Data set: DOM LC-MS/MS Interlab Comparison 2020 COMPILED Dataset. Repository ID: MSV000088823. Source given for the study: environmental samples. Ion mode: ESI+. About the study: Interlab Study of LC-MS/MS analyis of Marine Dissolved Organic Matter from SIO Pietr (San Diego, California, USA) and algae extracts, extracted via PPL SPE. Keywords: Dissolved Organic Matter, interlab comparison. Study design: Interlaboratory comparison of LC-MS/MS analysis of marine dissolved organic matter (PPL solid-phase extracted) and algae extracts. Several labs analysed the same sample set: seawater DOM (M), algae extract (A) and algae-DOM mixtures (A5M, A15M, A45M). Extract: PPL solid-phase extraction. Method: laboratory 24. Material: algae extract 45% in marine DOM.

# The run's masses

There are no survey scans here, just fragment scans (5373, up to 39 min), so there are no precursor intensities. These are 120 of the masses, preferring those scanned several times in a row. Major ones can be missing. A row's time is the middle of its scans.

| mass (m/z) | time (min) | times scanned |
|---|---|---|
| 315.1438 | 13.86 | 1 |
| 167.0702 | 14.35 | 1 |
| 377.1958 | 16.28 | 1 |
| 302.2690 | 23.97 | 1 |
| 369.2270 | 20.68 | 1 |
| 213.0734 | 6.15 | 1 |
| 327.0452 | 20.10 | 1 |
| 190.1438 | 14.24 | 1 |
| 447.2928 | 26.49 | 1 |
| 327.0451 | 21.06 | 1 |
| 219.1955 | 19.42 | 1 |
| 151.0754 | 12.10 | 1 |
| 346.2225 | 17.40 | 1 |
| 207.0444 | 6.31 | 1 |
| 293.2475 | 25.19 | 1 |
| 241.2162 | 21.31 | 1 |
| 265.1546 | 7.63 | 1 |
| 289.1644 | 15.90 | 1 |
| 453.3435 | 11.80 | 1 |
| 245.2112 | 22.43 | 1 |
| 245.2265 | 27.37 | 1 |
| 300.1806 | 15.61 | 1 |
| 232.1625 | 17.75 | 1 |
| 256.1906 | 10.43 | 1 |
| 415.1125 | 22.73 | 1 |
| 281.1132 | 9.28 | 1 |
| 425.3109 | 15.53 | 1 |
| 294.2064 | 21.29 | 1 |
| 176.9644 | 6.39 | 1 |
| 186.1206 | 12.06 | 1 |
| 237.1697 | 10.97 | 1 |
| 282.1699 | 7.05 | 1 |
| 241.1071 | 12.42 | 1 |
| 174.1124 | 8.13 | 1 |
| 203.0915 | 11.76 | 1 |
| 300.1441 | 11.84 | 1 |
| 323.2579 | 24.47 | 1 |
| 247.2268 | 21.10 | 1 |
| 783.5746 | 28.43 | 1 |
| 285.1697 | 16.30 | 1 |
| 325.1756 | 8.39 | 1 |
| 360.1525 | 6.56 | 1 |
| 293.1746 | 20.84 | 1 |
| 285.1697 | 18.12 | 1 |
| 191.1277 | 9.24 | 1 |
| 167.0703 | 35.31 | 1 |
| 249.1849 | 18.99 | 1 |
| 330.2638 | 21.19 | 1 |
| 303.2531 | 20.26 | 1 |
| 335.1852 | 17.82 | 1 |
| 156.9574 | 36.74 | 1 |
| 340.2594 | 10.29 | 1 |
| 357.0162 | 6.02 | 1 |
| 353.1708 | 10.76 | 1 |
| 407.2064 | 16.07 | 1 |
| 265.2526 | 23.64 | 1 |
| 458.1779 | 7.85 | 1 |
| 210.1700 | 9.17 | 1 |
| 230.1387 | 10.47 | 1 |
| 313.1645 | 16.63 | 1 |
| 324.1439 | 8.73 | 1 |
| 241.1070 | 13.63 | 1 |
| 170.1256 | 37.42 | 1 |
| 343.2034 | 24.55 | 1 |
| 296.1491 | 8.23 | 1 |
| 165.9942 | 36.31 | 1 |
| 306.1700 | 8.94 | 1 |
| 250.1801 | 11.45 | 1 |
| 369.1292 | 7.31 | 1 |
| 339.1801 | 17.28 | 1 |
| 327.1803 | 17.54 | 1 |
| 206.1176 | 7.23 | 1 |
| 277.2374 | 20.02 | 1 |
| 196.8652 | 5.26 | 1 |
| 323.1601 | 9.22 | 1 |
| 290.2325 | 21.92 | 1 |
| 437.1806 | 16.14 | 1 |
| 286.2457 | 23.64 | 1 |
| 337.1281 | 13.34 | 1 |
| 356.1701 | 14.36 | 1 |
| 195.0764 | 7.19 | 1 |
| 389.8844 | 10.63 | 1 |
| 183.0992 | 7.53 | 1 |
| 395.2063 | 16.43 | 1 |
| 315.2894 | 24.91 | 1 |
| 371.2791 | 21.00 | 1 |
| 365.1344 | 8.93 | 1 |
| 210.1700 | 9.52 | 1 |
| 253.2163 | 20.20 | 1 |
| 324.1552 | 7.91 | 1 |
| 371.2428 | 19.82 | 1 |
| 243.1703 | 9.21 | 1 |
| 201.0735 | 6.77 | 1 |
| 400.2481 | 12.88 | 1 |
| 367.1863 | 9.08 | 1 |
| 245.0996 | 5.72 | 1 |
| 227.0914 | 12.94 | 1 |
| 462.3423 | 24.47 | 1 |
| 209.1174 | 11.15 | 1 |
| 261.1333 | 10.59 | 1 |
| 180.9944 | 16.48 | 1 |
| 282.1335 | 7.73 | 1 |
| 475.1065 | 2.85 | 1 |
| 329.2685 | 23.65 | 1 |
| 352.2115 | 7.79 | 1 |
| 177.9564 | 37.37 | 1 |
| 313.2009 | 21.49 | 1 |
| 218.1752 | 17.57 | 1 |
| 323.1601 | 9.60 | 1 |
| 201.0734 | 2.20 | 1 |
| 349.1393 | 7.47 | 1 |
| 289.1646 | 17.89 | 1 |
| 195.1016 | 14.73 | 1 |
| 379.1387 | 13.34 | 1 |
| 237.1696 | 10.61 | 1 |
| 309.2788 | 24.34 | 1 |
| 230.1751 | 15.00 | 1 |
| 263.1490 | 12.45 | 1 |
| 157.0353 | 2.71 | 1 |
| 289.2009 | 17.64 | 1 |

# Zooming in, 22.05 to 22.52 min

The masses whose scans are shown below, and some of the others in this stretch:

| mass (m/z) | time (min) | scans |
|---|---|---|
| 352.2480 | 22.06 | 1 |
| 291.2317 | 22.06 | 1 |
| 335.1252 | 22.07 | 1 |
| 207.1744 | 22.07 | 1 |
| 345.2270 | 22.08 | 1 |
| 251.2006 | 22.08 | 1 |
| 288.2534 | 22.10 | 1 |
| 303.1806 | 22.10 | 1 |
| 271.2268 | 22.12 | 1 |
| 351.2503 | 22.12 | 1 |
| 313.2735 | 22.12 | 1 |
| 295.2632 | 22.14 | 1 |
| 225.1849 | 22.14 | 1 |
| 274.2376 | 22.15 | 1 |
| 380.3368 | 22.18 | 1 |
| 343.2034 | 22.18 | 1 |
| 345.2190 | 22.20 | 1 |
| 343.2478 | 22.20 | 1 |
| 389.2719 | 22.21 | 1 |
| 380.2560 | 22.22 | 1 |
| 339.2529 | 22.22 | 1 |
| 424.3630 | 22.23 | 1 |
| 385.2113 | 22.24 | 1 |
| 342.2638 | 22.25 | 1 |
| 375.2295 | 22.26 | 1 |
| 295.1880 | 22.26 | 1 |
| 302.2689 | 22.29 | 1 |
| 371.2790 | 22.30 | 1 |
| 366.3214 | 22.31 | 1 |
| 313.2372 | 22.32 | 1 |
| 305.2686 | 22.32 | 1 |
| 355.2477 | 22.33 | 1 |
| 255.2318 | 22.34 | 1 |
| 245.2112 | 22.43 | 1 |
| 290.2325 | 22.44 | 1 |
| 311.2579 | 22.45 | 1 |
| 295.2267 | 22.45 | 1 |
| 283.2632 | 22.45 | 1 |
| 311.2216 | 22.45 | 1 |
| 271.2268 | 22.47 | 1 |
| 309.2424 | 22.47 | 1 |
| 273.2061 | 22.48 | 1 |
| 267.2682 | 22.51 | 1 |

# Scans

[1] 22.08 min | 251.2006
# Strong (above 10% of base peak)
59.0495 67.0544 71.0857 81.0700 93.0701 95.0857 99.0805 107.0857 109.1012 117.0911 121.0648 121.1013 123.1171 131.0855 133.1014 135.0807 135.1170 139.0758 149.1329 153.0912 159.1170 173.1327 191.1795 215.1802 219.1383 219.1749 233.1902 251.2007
Ion C16H27O2+, likely [M+H]+ of C16H26O2; structure open.
Structure candidates for C16H26O2 [M+H]+, most likely first: Sclareolide, CC1(C)CCCC2(C)C1CCC1(C)OC(=O)CC12 11% | not listed 89%

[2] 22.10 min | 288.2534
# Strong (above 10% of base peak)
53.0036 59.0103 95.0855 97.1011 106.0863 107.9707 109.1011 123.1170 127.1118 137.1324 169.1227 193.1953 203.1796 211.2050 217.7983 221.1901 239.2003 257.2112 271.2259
The ion is C16H34NO3+.

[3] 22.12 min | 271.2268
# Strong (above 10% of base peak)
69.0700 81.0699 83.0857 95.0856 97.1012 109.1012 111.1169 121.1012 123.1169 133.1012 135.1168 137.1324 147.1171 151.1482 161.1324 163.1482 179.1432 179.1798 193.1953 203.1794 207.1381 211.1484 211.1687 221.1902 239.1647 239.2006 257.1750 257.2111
The ion is C16H31O3+.

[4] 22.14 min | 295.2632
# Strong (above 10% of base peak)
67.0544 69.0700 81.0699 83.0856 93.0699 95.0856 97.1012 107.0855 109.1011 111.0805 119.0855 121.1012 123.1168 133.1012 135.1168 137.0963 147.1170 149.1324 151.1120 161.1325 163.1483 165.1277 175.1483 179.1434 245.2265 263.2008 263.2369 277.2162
The ion is C19H35O2+.

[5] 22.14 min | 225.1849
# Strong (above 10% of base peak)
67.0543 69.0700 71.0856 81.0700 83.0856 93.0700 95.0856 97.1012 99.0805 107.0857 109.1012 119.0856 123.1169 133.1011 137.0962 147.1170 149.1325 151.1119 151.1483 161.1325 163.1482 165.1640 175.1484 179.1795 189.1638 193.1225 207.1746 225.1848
The ion is C14H25O2+.

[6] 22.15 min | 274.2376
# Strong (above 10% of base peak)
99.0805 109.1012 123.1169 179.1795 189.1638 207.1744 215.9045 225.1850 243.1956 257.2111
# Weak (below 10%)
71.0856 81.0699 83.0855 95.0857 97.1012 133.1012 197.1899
The ion is C15H32NO3+.

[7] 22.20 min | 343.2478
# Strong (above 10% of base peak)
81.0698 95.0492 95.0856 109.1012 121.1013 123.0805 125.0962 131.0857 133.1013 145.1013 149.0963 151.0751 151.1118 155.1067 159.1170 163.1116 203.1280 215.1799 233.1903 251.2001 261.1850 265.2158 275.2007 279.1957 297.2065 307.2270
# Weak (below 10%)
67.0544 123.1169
Ion C19H35O5+, likely [M+H]+ of C19H34O5; structure open.

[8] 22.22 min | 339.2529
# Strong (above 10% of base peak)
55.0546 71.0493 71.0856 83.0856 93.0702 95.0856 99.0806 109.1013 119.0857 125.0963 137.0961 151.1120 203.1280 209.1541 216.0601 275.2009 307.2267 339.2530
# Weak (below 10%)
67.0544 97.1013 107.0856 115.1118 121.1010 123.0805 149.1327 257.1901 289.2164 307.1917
The ion is C20H35O4+.

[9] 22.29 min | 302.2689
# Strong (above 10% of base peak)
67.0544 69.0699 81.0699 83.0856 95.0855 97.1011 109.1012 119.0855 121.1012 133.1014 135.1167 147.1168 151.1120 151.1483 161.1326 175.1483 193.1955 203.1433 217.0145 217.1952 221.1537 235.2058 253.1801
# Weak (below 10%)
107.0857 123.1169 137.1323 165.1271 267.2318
Ion C17H36NO3+, likely [M+NH4]+ of C17H32O3; structure open.

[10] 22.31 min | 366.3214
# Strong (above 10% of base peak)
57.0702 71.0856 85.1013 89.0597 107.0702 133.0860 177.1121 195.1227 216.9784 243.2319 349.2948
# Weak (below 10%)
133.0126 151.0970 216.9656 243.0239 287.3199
Ion C19H44NO5+, likely [M+NH4]+ of C19H40O5; structure open. Class: Organooxygen compounds.
Structure candidates for C19H40O5 [M+NH4]+, most likely first: 2-[2-[2-(2-undecoxyethoxy)ethoxy]ethoxy]ethanol, CCCCCCCCCCCOCCOCCOCCOCCO 50% | 2-[2-[2-[2-(9-methyldecoxy)ethoxy]ethoxy]ethoxy]ethanol, CC(C)CCCCCCCCOCCOCCOCCOCCO 4% | not listed 46%

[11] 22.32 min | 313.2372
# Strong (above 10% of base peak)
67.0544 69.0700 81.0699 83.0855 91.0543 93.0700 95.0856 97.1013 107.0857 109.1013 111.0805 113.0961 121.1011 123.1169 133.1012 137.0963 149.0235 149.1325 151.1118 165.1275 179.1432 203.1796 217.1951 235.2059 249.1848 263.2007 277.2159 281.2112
The ion is C18H33O4+.

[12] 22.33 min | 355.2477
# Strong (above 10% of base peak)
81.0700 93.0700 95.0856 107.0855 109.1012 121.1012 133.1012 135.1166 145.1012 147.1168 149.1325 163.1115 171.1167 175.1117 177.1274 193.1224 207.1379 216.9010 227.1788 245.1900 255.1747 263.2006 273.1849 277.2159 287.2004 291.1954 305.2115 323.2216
Ion C20H35O5+, likely [M+H]+ of C20H34O5; structure open.

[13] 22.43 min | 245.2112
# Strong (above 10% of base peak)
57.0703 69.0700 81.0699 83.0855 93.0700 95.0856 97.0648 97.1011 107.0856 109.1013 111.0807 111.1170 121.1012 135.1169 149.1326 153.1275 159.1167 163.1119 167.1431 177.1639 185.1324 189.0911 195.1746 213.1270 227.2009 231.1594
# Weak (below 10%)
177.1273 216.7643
Ion C14H29O3+, likely [M+H]+ of C14H28O3; structure open.

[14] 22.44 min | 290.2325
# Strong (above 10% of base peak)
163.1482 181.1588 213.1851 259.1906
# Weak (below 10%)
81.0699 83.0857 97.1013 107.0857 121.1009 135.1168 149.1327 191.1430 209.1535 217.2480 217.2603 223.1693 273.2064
The ion is C15H32NO4+.

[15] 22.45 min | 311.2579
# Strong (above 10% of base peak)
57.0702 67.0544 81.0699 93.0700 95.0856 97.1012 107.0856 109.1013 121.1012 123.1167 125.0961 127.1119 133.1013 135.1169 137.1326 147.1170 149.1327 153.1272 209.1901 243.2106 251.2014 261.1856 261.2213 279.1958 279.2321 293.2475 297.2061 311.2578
The ion is C19H35O3+.

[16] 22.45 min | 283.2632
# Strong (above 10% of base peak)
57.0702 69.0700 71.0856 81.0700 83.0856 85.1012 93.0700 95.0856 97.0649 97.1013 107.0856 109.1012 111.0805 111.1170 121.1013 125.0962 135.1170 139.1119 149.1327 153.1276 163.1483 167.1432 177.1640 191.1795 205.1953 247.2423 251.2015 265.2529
The ion is C18H35O2+.

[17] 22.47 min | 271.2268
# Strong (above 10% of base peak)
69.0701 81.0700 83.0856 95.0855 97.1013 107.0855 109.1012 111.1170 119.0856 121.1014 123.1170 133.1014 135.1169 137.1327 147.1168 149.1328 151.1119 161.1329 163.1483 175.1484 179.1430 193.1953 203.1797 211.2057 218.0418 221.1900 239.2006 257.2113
The ion is C16H31O3+.

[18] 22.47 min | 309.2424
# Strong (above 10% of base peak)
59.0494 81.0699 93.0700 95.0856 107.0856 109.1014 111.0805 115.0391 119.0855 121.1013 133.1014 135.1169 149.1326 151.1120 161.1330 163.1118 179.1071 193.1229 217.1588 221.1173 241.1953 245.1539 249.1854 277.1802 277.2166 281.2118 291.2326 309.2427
The ion is C19H33O3+.

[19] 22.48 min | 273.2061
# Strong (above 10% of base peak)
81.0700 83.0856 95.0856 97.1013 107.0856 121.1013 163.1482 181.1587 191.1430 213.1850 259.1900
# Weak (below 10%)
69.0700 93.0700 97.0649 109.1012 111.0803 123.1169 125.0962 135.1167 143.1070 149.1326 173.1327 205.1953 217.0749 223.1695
Ion C15H29O4+, likely [M+H]+ of C15H28O4; structure open. Class: Fatty Acyls.

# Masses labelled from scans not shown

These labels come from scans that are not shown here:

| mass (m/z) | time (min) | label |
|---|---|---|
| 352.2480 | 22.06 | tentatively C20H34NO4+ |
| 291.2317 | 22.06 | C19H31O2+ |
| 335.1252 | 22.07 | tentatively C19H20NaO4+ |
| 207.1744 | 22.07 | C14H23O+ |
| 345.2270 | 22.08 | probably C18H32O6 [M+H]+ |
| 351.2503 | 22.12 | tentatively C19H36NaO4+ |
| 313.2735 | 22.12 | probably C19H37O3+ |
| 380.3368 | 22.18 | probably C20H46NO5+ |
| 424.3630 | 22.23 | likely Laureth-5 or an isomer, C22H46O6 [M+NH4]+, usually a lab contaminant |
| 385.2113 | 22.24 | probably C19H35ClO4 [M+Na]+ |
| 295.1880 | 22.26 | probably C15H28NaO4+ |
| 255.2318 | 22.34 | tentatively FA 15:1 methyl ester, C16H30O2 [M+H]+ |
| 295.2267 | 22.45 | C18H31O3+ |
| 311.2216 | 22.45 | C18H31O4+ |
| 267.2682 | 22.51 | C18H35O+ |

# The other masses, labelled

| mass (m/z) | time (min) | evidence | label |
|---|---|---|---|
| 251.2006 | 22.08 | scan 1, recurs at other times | probably C16H26O2 [M+H]+ (perhaps background, or a peak's tail) |
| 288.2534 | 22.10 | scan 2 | C16H34NO3+ |
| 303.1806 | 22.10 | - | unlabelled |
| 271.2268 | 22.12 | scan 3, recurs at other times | C16H31O3+ (perhaps background, or a peak's tail) |
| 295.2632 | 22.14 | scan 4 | C19H35O2+ |
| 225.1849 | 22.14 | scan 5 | C14H25O2+ |
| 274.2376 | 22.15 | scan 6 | C15H32NO3+ |
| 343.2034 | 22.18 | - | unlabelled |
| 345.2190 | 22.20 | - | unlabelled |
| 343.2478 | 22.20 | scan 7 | probably C19H34O5 [M+H]+ |
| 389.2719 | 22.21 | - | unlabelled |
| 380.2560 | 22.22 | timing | probably [M+NH4]+ of the molecule that gives 385.2113 (C19H35ClO4) |
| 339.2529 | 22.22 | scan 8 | C20H35O4+ |
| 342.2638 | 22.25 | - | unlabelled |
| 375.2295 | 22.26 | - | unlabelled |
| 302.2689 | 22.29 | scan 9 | probably C17H32O3 [M+NH4]+ |
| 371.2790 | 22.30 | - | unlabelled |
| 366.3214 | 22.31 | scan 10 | probably C19H40O5 [M+NH4]+ |
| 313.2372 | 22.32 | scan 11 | C18H33O4+ |
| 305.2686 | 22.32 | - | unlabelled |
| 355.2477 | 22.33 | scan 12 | probably C20H34O5 [M+H]+ |
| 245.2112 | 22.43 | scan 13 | probably C14H28O3 [M+H]+ |
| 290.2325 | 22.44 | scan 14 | C15H32NO4+ |
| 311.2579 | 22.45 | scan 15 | C19H35O3+ |
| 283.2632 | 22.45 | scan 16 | C18H35O2+ |
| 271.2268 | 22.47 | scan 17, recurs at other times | C16H31O3+ (perhaps background, or a peak's tail) |
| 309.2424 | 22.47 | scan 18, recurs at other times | C19H33O3+ (perhaps background, or a peak's tail) |
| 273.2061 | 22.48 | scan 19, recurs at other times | probably C15H28O4 [M+H]+ (perhaps background, or a peak's tail) |

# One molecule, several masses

- At 22.24 min, 2 masses probably come from one molecule, C19H35ClO4: 385.2113 [M+Na]+ and 380.2560 [M+NH4]+.